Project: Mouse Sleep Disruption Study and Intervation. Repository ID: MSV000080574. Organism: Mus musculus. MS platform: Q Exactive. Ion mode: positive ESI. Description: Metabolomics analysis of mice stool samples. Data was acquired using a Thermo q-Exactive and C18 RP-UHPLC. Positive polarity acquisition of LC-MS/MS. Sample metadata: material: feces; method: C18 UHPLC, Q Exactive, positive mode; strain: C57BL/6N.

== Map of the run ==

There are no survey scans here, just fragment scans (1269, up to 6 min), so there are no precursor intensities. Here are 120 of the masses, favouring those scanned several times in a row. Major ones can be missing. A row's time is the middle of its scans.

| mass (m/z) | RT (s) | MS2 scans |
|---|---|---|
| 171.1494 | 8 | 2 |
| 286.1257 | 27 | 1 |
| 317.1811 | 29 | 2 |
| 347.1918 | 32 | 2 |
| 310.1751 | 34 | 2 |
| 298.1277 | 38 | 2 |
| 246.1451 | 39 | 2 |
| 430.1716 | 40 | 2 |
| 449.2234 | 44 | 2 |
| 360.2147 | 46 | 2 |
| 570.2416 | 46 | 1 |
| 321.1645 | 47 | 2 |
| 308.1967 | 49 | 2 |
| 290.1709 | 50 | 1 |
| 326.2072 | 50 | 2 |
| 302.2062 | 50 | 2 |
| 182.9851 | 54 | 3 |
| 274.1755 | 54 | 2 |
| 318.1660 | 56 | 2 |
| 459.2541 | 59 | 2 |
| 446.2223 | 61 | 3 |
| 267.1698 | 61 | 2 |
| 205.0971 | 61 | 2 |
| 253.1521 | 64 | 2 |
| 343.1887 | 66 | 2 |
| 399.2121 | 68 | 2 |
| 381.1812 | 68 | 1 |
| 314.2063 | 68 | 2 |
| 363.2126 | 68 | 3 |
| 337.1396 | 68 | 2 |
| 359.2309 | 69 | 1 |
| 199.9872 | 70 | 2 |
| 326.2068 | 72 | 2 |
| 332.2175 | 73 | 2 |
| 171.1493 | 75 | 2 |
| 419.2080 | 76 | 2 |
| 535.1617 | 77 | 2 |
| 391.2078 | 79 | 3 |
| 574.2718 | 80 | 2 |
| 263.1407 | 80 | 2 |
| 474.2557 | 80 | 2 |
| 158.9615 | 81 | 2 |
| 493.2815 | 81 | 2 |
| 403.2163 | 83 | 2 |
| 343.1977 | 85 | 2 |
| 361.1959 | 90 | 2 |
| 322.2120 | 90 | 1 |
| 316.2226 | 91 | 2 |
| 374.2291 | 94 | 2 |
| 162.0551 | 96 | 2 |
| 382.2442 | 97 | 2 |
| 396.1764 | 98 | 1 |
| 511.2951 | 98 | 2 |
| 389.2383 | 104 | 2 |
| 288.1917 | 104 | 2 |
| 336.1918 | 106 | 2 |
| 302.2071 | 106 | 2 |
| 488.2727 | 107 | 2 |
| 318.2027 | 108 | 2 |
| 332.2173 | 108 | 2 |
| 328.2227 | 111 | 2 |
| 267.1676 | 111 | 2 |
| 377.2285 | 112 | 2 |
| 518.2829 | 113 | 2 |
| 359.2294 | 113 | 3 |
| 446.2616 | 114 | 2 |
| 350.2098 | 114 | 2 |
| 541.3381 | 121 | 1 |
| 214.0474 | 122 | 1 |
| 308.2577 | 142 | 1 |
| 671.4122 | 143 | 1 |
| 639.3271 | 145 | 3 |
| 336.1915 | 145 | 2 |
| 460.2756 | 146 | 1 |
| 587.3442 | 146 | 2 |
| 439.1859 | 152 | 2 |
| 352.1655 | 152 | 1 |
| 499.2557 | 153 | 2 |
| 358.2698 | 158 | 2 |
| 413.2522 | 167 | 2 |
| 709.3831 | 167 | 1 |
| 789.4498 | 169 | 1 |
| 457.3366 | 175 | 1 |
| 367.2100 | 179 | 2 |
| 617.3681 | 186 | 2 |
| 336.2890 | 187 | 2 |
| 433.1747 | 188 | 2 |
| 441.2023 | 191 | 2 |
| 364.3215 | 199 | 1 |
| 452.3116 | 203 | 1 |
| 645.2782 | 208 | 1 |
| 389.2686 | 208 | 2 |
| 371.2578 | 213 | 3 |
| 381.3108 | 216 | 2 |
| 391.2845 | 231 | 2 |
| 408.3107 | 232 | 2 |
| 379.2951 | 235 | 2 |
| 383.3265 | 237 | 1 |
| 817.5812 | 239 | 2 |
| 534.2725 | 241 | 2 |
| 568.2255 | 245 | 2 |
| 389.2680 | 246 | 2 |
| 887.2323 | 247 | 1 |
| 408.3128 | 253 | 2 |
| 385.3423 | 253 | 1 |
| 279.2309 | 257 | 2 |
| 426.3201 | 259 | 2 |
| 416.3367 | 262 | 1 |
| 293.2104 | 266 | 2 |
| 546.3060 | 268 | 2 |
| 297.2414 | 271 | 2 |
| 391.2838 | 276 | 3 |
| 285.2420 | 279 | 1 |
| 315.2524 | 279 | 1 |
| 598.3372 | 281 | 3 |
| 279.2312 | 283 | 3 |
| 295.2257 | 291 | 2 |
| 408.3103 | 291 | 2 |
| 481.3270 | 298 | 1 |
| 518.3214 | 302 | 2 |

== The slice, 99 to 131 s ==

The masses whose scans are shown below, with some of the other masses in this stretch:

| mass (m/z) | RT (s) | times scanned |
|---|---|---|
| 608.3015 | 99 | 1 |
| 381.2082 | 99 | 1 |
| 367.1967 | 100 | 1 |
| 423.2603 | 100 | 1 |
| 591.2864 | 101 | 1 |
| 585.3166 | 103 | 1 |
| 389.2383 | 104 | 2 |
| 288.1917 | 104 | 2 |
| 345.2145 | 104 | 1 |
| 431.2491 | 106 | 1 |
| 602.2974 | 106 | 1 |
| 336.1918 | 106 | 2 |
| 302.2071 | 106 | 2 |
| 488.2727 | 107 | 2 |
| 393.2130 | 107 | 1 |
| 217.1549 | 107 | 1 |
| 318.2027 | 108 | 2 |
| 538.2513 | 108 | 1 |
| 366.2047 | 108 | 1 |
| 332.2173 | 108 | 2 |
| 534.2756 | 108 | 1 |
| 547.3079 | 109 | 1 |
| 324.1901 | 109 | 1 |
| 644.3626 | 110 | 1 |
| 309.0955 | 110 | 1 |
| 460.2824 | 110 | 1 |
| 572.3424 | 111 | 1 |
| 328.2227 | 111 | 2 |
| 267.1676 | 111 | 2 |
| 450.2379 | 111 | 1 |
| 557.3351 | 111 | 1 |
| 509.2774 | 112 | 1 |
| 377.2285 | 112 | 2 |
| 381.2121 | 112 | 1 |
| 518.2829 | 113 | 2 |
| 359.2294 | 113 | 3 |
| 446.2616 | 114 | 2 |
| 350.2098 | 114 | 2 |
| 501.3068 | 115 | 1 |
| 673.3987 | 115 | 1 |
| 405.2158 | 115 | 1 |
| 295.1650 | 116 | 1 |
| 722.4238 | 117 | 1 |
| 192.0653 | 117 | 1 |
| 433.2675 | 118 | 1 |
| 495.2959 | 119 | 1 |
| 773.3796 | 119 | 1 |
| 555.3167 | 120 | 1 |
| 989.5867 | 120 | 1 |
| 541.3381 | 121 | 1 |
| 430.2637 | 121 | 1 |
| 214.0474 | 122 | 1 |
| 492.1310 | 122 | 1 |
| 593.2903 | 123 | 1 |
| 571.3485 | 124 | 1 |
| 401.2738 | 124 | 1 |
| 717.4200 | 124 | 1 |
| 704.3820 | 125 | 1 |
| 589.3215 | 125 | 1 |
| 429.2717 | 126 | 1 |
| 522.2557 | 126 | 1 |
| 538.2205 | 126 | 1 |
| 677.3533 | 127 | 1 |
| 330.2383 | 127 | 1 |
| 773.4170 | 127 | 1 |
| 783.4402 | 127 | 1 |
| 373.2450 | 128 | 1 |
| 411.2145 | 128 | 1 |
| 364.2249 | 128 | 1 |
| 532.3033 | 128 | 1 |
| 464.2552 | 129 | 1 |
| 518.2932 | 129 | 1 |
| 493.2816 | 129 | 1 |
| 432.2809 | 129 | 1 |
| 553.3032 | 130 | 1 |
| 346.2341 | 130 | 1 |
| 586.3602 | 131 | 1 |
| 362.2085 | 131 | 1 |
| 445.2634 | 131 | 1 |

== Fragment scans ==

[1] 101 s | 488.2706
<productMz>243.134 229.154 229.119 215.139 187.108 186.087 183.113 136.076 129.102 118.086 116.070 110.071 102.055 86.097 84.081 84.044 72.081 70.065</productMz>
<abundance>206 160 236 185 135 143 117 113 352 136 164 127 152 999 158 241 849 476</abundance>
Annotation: Best ion formula, uncertain: C21H38N5O8+.
Fragment ions:
243.134: C11H19N2O4+
229.154: C11H21N2O3+
229.119: C10H17N2O4+
215.139: C10H19N2O3+
187.108: C8H15N2O3+
186.087: C7H12N3O3+
183.113: C9H15N2O2+
136.076: C8H10NO+
129.102: C6H13N2O+
118.086: C5H12NO2+
116.070: C5H10NO2+
110.071: C5H8N3+
102.055: C4H8NO2+
86.097: C5H12N+
84.081: C5H10N+
84.044: C4H6NO+
72.081: C4H10N+
70.065: C4H8N+

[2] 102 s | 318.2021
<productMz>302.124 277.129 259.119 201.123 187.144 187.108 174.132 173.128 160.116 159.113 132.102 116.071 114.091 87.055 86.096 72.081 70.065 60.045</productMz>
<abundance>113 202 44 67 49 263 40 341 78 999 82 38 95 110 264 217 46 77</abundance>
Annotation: C14H28N3O5+; most likely C14H27N3O5 as [M+H]+. No structure assigned. Likely class: Carboxylic acids and derivatives.
Fragment ions:
201.123: C9H17N2O3+
187.144: C9H19N2O2+
187.108: C8H15N2O3+
173.128: C8H17N2O2+
159.113: C7H15N2O2+
132.102: C6H14NO2+
114.091: C6H12NO+
87.055: C3H7N2O+
86.096: C5H12N+
72.081: C4H10N+
70.065: C4H8N+
60.045: C2H6NO+
Chance of each structure for C14H27N3O5 [M+H]+:
20% Ser-Val-Ile, CCC(C)C(NC(=O)C(NC(=O)C(N)CO)C(C)C)C(=O)O
15% Ser-Val-Leu, CC(C)CC(NC(=O)C(NC(=O)C(N)CO)C(C)C)C(=O)O
7% Ser-Leu-Val, CC(C)CC(NC(=O)C(N)CO)C(=O)NC(C(=O)O)C(C)C
58% something else

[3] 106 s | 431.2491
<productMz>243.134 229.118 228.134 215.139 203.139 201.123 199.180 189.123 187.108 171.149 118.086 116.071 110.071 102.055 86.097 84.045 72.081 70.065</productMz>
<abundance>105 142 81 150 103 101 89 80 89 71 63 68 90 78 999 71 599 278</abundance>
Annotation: Tentatively CCC(C)C(N)C(=O)NC(C)C(=O)NC(C(=O)NC(CCC(=O)O)C(=O)O)C(C)C or a related isomer (C19H34N4O7, [M+H]+).
Fragment ions:
243.134: C11H19N2O4+
229.118: C10H17N2O4+
228.134: C10H18N3O3+
215.139: C10H19N2O3+
203.139: C9H19N2O3+
201.123: C9H17N2O3+
199.180: C11H23N2O+
189.123: C8H17N2O3+
187.108: C8H15N2O3+
171.149: C9H19N2O+
118.086: C5H12NO2+
116.071: C5H10NO2+
110.071: C5H8N3+
102.055: C4H8NO2+
86.097: C5H12N+
84.045: C4H6NO+
72.081: C4H10N+
70.065: C4H8N+

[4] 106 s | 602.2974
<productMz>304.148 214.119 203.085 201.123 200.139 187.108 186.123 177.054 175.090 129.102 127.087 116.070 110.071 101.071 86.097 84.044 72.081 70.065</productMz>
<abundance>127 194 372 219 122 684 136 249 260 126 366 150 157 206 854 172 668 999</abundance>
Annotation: Small ions: 116.070 C5H10NO2+, 101.071 C4H9N2O+, 86.097 C5H12N+, 84.044 C4H6NO+, 72.081 C4H10N+, 70.065 C4H8N+. Often a marker: 86.097 (leucine or isoleucine immonium), 84.044 (glutamate or glutamine fragment), 70.065 (proline immonium); isomers are possible.

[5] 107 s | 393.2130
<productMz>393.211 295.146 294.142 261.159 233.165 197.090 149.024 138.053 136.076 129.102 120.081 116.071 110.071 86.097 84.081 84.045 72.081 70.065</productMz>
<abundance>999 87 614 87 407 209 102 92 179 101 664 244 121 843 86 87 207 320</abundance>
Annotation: C17H30N4NaO5+; most likely C17H30N4O5 as [M+Na]+. No structure assigned.
Fragment ions:
393.211: C17H30N4NaO5+ precursor
294.142: C12H21N3NaO4+ loss of C5H9NO
233.165: C14H21N2O+
197.090: C7H14N2NaO3+
149.024: C8H5O3+
138.053: C5H9NNaO2+
136.076: C8H10NO+
129.102: C6H13N2O+
116.071: C5H10NO2+
110.071: C5H8N3+
86.097: C5H12N+
84.081: C5H10N+
84.045: C4H6NO+
72.081: C4H10N+
70.065: C4H8N+

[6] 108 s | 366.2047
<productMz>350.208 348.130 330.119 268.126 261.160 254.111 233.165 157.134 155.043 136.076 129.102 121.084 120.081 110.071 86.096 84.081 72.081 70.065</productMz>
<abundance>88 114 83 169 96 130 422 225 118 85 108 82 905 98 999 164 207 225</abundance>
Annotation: C18H28N3O5+; most likely C18H27N3O5 as [M+H]+. No structure assigned. A better scan would help confirm this.
Fragment ions:
261.160: C15H21N2O2+
233.165: C14H21N2O+
157.134: C8H17N2O+
136.076: C8H10NO+
129.102: C6H13N2O+
110.071: C5H8N3+
86.096: C5H12N+
84.081: C5H10N+
72.081: C4H10N+
70.065: C4H8N+

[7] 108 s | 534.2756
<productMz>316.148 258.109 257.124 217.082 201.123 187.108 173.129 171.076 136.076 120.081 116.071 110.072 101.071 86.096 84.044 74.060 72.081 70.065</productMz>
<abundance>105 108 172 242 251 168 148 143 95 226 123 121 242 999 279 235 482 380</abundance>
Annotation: C22H40N5O10+; most likely C22H39N5O10 as [M+H]+. No structure assigned.
Fragment ions:
258.109: C10H16N3O5+
217.082: C8H13N2O5+
201.123: C9H17N2O3+
187.108: C8H15N2O3+
173.129: C8H17N2O2+
171.076: C7H11N2O3+
136.076: C8H10NO+
116.071: C5H10NO2+
110.072: C5H8N3+
101.071: C4H9N2O+
86.096: C5H12N+
84.044: C4H6NO+
74.060: C3H8NO+
72.081: C4H10N+
70.065: C4H8N+

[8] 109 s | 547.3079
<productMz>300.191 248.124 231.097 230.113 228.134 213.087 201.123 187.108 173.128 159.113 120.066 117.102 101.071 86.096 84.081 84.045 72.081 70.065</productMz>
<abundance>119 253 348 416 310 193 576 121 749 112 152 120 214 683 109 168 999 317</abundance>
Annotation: Best ion formula, uncertain: C23H43N6O9+. Likely class: Carboxylic acids and derivatives.
Fragment ions:
300.191: C14H26N3O4+
248.124: C9H18N3O5+
230.113: C9H16N3O4+
228.134: C10H18N3O3+
201.123: C9H17N2O3+
187.108: C8H15N2O3+
173.128: C8H17N2O2+
159.113: C7H15N2O2+
117.102: C5H13N2O+
101.071: C4H9N2O+
86.096: C5H12N+
84.081: C5H10N+
84.045: C4H6NO+
72.081: C4H10N+
70.065: C4H8N+

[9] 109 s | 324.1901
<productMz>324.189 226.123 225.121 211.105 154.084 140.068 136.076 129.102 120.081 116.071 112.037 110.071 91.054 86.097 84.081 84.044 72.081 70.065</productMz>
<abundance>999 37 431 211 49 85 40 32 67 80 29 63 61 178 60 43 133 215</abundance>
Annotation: C14H27N3NaO4+; most likely C14H27N3O4 as [M+Na]+. No structure assigned.
Fragment ions:
324.189: C14H27N3NaO4+ precursor
225.121: C9H18N2NaO3+ loss of C5H9NO
211.105: C8H16N2NaO3+
154.084: C6H13NNaO2+
140.068: C5H11NNaO2+
136.076: C8H10NO+
129.102: C6H13N2O+
116.071: C5H10NO2+
112.037: C3H7NNaO2+
110.071: C5H8N3+
91.054: C7H7+
86.097: C5H12N+
84.081: C5H10N+
84.044: C4H6NO+
72.081: C4H10N+
70.065: C4H8N+

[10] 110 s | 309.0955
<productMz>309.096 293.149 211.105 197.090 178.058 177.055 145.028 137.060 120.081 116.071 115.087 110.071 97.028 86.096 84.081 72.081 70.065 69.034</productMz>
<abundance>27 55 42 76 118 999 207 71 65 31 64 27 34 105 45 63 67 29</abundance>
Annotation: Losses from the precursor: C5H8O4 to 177.055. Small ions: 115.087 C5H11N2O+, 86.096 C5H12N+, 72.081 C4H10N+, 70.065 C4H8N+.

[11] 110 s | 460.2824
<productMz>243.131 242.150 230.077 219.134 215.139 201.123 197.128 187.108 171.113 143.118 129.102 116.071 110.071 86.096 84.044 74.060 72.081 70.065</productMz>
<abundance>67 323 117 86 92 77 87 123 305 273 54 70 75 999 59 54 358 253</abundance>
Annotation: Small ions: 116.071 C5H10NO2+, 86.096 C5H12N+, 84.044 C4H6NO+, 74.060 C3H8NO+, 72.081 C4H10N+, 70.065 C4H8N+. Often a marker: 70.065 (proline immonium); isomers are possible.

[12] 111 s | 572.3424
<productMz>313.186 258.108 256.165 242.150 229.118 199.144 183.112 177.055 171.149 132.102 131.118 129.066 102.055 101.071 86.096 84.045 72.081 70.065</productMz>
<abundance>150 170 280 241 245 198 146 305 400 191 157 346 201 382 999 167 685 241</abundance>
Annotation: Small ions: 102.055 C4H8NO2+, 101.071 C4H9N2O+, 86.096 C5H12N+, 84.045 C4H6NO+, 72.081 C4H10N+, 70.065 C4H8N+. Often a marker: 86.096 (leucine or isoleucine immonium), 84.045 (glutamate or glutamine fragment), 70.065 (proline immonium); isomers are possible.

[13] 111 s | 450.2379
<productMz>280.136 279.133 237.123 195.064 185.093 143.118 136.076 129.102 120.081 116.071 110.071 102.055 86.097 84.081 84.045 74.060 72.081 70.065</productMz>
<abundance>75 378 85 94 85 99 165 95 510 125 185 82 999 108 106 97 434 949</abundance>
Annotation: Small ions: 116.071 C5H10NO2+, 102.055 C4H8NO2+, 86.097 C5H12N+, 84.081 C5H10N+, 84.045 C4H6NO+, 74.060 C3H8NO+, 72.081 C4H10N+, 70.065 C4H8N+. Often a marker: 86.097 (leucine or isoleucine immonium), 70.065 (proline immonium); isomers are possible. Formula candidates: C26H32N3O4+ 0.34.

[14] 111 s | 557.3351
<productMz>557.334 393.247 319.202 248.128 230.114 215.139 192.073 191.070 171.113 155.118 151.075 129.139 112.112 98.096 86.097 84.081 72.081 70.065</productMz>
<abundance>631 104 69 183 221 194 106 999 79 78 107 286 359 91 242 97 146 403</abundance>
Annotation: C30H45N4O6+; most likely C30H44N4O6 as [M+H]+. No structure assigned.
Fragment ions:
557.334: C30H45N4O6+ precursor
393.247: C20H33N4O4+
319.202: C18H27N2O3+
248.128: C14H18NO3+
230.114: C9H16N3O4+
215.139: C10H19N2O3+
191.070: C11H11O3+
171.113: C8H15N2O2+
155.118: C8H15N2O+
151.075: C9H11O2+
129.139: C7H17N2+
112.112: C7H14N+
98.096: C6H12N+
86.097: C5H12N+
84.081: C5H10N+
72.081: C4H10N+
70.065: C4H8N+

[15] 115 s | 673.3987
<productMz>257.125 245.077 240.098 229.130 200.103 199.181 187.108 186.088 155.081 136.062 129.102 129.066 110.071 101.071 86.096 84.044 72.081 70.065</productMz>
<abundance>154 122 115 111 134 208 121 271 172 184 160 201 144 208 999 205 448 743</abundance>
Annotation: Small ions: 101.071 C4H9N2O+, 86.096 C5H12N+, 84.044 C4H6NO+, 72.081 C4H10N+, 70.065 C4H8N+. Often a marker: 86.096 (leucine or isoleucine immonium), 84.044 (glutamate or glutamine fragment), 70.065 (proline immonium); isomers are possible.

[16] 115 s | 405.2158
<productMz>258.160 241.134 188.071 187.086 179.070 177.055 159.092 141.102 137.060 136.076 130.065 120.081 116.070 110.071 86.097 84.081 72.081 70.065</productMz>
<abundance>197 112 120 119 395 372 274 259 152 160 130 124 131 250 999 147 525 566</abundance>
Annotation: Small ions: 130.065 C9H8N+, 116.070 C5H10NO2+, 86.097 C5H12N+, 84.081 C5H10N+, 72.081 C4H10N+, 70.065 C4H8N+. Often a marker: 86.097 (leucine or isoleucine immonium), 70.065 (proline immonium); isomers are possible. Formula candidates: C25H29N2O3+ 0.13.

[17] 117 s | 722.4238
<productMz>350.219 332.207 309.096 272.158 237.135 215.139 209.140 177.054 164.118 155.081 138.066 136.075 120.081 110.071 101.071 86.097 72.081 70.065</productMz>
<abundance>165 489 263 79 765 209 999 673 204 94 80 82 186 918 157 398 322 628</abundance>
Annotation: Best ion formula, uncertain: C33H56N9O9+.
Fragment ions:
215.139: C10H19N2O3+
177.054: C10H9O3+
164.118: C9H14N3+
155.081: C7H11N2O2+
138.066: C6H8N3O+
136.075: C8H10NO+
110.071: C5H8N3+
101.071: C4H9N2O+
86.097: C5H12N+
72.081: C4H10N+
70.065: C4H8N+

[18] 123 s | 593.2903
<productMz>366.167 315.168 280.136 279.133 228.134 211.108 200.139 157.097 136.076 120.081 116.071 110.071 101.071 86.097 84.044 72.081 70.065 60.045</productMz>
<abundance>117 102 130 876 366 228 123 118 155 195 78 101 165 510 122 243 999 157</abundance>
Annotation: Small ions: 116.071 C5H10NO2+, 101.071 C4H9N2O+, 86.097 C5H12N+, 84.044 C4H6NO+, 72.081 C4H10N+, 70.065 C4H8N+, 60.045 C2H6NO+. Often a marker: 86.097 (leucine or isoleucine immonium), 70.065 (proline immonium); isomers are possible.

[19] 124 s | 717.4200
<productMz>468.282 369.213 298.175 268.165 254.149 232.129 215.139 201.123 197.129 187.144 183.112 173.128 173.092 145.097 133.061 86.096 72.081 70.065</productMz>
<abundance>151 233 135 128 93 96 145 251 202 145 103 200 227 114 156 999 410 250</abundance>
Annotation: Small ions: 86.096 C5H12N+, 72.081 C4H10N+, 70.065 C4H8N+. Often a marker: 86.096 (leucine or isoleucine immonium), 70.065 (proline immonium); isomers are possible.

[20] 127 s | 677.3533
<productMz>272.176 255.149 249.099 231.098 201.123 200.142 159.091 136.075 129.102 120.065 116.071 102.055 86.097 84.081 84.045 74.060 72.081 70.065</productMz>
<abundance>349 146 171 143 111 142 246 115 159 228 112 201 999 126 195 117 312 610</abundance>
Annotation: Small ions: 159.091 C10H11N2+, 116.071 C5H10NO2+, 102.055 C4H8NO2+, 86.097 C5H12N+, 84.081 C5H10N+, 84.045 C4H6NO+, 74.060 C3H8NO+, 72.081 C4H10N+, 70.065 C4H8N+. Often a marker: 159.091 (tryptophan immonium), 86.097 (leucine or isoleucine immonium), 84.045 (glutamate or glutamine fragment); isomers are possible.

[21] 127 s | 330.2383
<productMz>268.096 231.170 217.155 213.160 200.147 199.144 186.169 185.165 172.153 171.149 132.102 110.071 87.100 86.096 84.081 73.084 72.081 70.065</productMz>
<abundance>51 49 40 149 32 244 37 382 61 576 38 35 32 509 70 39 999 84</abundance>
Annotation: Tentatively Val-Val-Ile, CCC(C)C(NC(=O)C(NC(=O)C(N)C(C)C)C(C)C)C(=O)O or a related isomer (C16H31N3O4, [M+H]+). Likely class: Polypeptides.
Fragment ions:
231.170: C11H23N2O3+ loss of C5H9NO
213.160: C11H21N2O2+
199.144: C10H19N2O2+
185.165: C10H21N2O+
171.149: C9H19N2O+
86.096: C5H12N+
84.081: C5H10N+
72.081: C4H10N+
70.065: C4H8N+
Chance of each structure for C16H31N3O4 [M+H]+:
21% Val-Val-Ile, CCC(C)C(NC(=O)C(NC(=O)C(N)C(C)C)C(C)C)C(=O)O
13% Val-Ile-Val, CCC(C)C(NC(=O)C(N)C(C)C)C(=O)NC(C(=O)O)C(C)C
66% something else

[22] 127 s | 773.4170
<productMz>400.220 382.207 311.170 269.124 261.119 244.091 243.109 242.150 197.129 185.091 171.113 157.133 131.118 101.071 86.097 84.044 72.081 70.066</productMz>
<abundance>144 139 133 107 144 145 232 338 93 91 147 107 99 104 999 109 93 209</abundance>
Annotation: Best ion formula, uncertain: C32H57N10O12+.
Fragment ions:
242.150: C11H20N3O3+
197.129: C10H17N2O2+
185.091: C8H13N2O3+
171.113: C8H15N2O2+
157.133: C8H17N2O+
131.118: C6H15N2O+
101.071: C4H9N2O+
86.097: C5H12N+
84.044: C4H6NO+
72.081: C4H10N+
70.066: C4H8N+

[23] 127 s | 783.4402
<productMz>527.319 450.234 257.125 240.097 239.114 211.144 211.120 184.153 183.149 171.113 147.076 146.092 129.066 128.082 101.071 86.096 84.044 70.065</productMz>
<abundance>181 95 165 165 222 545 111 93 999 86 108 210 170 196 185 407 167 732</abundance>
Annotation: C34H59N10O11+; most likely C34H58N10O11 as [M+H]+. No structure assigned. Likely class: Polypeptides.
Fragment ions:
211.144: C11H19N2O2+
211.120: C9H15N4O2+
183.149: C10H19N2O+
171.113: C8H15N2O2+
147.076: C5H11N2O3+
146.092: C5H12N3O2+
129.066: C5H9N2O2+
128.082: C5H10N3O+
101.071: C4H9N2O+
86.096: C5H12N+
84.044: C4H6NO+
70.065: C4H8N+

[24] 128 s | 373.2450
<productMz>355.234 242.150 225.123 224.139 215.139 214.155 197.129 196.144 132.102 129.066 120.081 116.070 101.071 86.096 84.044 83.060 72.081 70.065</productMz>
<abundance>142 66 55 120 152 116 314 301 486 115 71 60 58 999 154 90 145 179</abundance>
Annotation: Tentatively Gln-Leu-Ile, CCC(C)C(NC(=O)C(CC(C)C)NC(=O)C(N)CCC(N)=O)C(=O)O or a related isomer (C17H32N4O5, [M+H]+). Likely class: Carboxylic acids and derivatives.
Fragment ions:
355.234: C17H31N4O4+ loss of H2O
242.150: C11H20N3O3+
225.123: C11H17N2O3+
224.139: C11H18N3O2+
215.139: C10H19N2O3+
214.155: C10H20N3O2+
197.129: C10H17N2O2+
196.144: C10H18N3O+
132.102: C6H14NO2+
129.066: C5H9N2O2+
116.070: C5H10NO2+
101.071: C4H9N2O+
86.096: C5H12N+
84.044: C4H6NO+
83.060: C4H7N2+
72.081: C4H10N+
70.065: C4H8N+

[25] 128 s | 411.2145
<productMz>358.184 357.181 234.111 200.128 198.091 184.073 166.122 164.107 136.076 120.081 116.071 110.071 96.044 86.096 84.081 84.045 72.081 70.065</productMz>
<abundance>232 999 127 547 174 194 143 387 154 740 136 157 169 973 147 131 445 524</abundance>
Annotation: C20H31N2O7+; most likely C20H30N2O7 as [M+H]+. No structure assigned. A better scan would help confirm this.
Fragment ions:
357.181: C20H25N2O4+ loss of 3 H2O
234.111: C13H16NO3+
200.128: C10H18NO3+
198.091: C13H12NO+
166.122: C10H16NO+
164.107: C10H14NO+
136.076: C8H10NO+
116.071: C5H10NO2+
96.044: C5H6NO+
86.096: C5H12N+
84.081: C5H10N+
84.045: C4H6NO+
72.081: C4H10N+
70.065: C4H8N+

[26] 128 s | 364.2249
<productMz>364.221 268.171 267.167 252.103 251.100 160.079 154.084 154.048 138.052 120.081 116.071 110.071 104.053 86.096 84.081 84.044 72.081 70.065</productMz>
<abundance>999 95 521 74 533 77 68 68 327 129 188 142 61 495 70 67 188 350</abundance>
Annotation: Best ion formula, uncertain: C19H30N3O4+. A better scan would help confirm this.

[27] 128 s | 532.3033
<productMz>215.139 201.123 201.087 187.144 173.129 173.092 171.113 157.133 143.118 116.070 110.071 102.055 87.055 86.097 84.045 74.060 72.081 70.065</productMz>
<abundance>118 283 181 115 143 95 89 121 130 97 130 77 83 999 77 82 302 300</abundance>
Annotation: Small ions: 116.070 C5H10NO2+, 102.055 C4H8NO2+, 87.055 C3H7N2O+, 86.097 C5H12N+, 84.045 C4H6NO+, 74.060 C3H8NO+, 72.081 C4H10N+, 70.065 C4H8N+. Often a marker: 86.097 (leucine or isoleucine immonium), 70.065 (proline immonium); isomers are possible.

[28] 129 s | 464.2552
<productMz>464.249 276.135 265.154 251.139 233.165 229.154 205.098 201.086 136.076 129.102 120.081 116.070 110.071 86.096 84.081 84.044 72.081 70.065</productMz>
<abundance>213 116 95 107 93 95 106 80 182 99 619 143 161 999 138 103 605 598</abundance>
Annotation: Small ions: 116.070 C5H10NO2+, 86.096 C5H12N+, 84.081 C5H10N+, 84.044 C4H6NO+, 72.081 C4H10N+, 70.065 C4H8N+. Often a marker: 86.096 (leucine or isoleucine immonium), 70.065 (proline immonium); isomers are possible. Formula candidates: C27H34N3O4+ 0.11.

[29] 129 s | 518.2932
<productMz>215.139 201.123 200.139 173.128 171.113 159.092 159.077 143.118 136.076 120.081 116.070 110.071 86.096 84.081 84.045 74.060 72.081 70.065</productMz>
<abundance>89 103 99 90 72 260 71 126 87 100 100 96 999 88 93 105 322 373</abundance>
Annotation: Small ions: 116.070 C5H10NO2+, 86.096 C5H12N+, 84.081 C5H10N+, 84.045 C4H6NO+, 74.060 C3H8NO+, 72.081 C4H10N+, 70.065 C4H8N+. Often a marker: 86.096 (leucine or isoleucine immonium), 70.065 (proline immonium); isomers are possible.

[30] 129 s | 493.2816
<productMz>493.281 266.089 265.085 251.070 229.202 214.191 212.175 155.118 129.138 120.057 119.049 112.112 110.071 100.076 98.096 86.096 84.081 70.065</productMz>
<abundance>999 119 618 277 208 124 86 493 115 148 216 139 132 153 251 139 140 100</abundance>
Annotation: Tentatively O=C1C2c3cc(ccc3OC2c2ccc(O)cc2)C2CC(O)=NCCCN1CCCCNCCCN2 or a related isomer (C28H36N4O4, [M+H]+).
Fragment ions:
493.281: C28H37N4O4+ precursor
265.085: C17H13O3+
251.070: C16H11O3+
229.202: C11H25N4O+
214.191: C11H24N3O+
212.175: C11H22N3O+
155.118: C8H15N2O+
129.138: C7H17N2+
119.049: C8H7O+
112.112: C7H14N+
110.071: C5H8N3+
100.076: C5H10NO+
98.096: C6H12N+
86.096: C5H12N+
84.081: C5H10N+
70.065: C4H8N+
Chance of each structure for C28H36N4O4 [M+H]+:
35% O=C1C2c3cc(ccc3OC2c2ccc(O)cc2)C2CC(O)=NCCCN1CCCCNCCCN2
12% O=C1CC2NCCCNCCCCN(CCCN1)C(=O)C=Cc1ccc(O)c(c1)Oc1ccc2cc1
11% O=C1CC2NCCCNCCCCN(CCCN1)C(=O)C1c3c(cccc32)OC1c1ccc(O)cc1
6% O=C1CC2NCCCCNCCCN(CCCN1)C(=O)C1c3cc2ccc3OC1c1ccc(O)cc1
36% something else

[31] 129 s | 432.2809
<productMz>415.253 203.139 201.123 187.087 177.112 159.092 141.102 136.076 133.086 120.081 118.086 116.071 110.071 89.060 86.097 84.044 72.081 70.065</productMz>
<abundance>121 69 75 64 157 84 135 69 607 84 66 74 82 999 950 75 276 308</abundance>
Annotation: Best ion formula, uncertain: C18H42NO10+. Likely class: Organooxygen compounds. A better scan would help confirm this.
Fragment ions:
415.253: C18H39O10+ loss of NH3
177.112: C8H17O4+
133.086: C6H13O3+
89.060: C4H9O2+

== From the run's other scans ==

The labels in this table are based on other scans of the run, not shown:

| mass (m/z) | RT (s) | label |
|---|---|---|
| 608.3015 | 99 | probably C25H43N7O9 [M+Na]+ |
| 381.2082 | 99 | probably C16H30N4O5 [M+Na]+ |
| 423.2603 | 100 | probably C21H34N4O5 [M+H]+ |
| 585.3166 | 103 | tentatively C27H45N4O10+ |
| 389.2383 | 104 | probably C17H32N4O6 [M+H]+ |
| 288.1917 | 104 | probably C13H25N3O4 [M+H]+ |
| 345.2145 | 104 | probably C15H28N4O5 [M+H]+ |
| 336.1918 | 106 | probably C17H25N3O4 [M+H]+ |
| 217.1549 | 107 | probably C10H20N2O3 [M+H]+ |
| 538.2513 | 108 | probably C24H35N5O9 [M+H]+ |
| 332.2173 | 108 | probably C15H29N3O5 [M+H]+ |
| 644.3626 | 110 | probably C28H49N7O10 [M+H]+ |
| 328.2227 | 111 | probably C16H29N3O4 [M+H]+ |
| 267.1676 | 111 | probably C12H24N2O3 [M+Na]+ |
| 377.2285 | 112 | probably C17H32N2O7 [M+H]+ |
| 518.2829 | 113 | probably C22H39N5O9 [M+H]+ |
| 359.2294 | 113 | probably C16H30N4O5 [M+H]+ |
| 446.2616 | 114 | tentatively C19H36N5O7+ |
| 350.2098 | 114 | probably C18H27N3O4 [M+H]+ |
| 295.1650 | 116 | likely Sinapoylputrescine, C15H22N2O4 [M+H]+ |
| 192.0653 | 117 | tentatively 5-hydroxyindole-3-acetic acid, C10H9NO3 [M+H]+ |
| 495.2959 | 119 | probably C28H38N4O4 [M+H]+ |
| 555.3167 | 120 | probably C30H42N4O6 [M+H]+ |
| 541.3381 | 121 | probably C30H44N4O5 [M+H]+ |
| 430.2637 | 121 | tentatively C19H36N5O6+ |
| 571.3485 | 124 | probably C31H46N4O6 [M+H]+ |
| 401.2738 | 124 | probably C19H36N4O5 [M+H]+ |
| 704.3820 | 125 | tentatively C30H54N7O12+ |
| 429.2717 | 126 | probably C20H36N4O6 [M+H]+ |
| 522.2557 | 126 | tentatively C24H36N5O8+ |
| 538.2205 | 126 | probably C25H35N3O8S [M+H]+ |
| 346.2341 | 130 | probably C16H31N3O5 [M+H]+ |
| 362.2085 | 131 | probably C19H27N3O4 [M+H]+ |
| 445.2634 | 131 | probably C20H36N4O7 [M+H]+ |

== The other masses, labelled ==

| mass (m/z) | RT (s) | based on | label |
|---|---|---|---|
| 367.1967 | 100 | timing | probably [M+Na]+ of the molecule that gives 345.2145 (C15H28N4O5) |
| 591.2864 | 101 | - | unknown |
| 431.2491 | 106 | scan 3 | tentatively CCC(C)C(N)C(=O)NC(C)C(=O)NC(C(=O)NC(CCC(=O)O)C(=O)O)C(C)C or an isomer, C19H34N4O7 [M+H]+ |
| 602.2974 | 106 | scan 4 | unknown |
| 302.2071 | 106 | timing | probably [M+H]+ of the molecule that gives 324.1901 (C14H27N3O4) |
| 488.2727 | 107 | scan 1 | tentatively C21H38N5O8+ |
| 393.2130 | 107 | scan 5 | probably C17H30N4O5 [M+Na]+ |
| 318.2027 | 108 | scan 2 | probably C14H27N3O5 [M+H]+ |
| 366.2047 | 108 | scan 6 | probably C18H27N3O5 [M+H]+ |
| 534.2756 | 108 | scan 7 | probably C22H39N5O10 [M+H]+ |
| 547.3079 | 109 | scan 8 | tentatively C23H43N6O9+ |
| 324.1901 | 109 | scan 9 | probably C14H27N3O4 [M+Na]+ |
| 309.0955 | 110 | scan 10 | unknown |
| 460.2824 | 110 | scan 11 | unknown |
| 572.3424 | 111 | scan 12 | unknown |
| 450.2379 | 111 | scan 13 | unknown |
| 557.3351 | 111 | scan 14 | probably C30H44N4O6 [M+H]+ |
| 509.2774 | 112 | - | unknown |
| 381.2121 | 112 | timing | probably [M+Na]+ of the molecule that gives 359.2294 (C16H30N4O5) |
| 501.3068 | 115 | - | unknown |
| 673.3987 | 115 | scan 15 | unknown |
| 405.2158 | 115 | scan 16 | unknown |
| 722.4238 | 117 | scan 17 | tentatively C33H56N9O9+ |
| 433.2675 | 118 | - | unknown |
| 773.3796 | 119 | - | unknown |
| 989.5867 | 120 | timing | probably [2M+H]+ of the molecule that gives 495.2959 (C28H38N4O4) |
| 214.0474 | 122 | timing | probably [M+Na]+ of the molecule that gives 192.0653 (tentatively 5-hydroxyindole-3-acetic acid) |
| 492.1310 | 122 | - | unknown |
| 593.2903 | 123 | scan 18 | unknown |
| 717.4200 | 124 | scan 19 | unknown |
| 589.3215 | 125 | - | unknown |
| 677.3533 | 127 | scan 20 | unknown |
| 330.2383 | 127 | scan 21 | tentatively Val-Val-Ile or an isomer, C16H31N3O4 [M+H]+ |
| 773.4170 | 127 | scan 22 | tentatively C32H57N10O12+ |
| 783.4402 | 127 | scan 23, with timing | probably C34H58N10O11 [M+H]+, though it may just be [2M+K]+ of the molecule that gives 373.2450 (tentatively Gln-Leu-Ile or an isomer) |
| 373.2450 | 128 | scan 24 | tentatively Gln-Leu-Ile or an isomer, C17H32N4O5 [M+H]+ |
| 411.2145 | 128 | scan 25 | probably C20H30N2O7 [M+H]+ |
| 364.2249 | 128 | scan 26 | tentatively C19H30N3O4+ |
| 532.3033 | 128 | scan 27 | unknown |
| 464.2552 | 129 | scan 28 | unknown |
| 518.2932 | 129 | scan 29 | unknown |
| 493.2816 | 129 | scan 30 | tentatively O=C1C2c3cc(ccc3OC2c2ccc(O)cc2)C2CC(O)=NCCCN1CCCCNCCCN2 or an isomer, C28H36N4O4 [M+H]+ |
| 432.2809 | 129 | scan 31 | tentatively C18H42NO10+ |
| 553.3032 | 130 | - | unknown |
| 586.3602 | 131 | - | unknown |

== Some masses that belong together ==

- At 104 s, 2 masses probably come from one molecule, C15H28N4O5: 345.2145 [M+H]+ and 367.1967 [M+Na]+.
- At 109 s, 2 masses probably come from one molecule, C14H27N3O4: 324.1901 [M+Na]+ and 302.2071 [M+H]+.
- At 113 s, 2 masses probably come from one molecule, C16H30N4O5: 359.2294 [M+H]+ and 381.2121 [M+Na]+.
- At 117 s, 2 masses probably come from one molecule, tentatively 5-hydroxyindole-3-acetic acid (C10H9NO3): 192.0653 [M+H]+ and 214.0474 [M+Na]+.
- At 119 s, 2 masses probably come from one molecule, C28H38N4O4: 495.2959 [M+H]+ and 989.5867 [2M+H]+.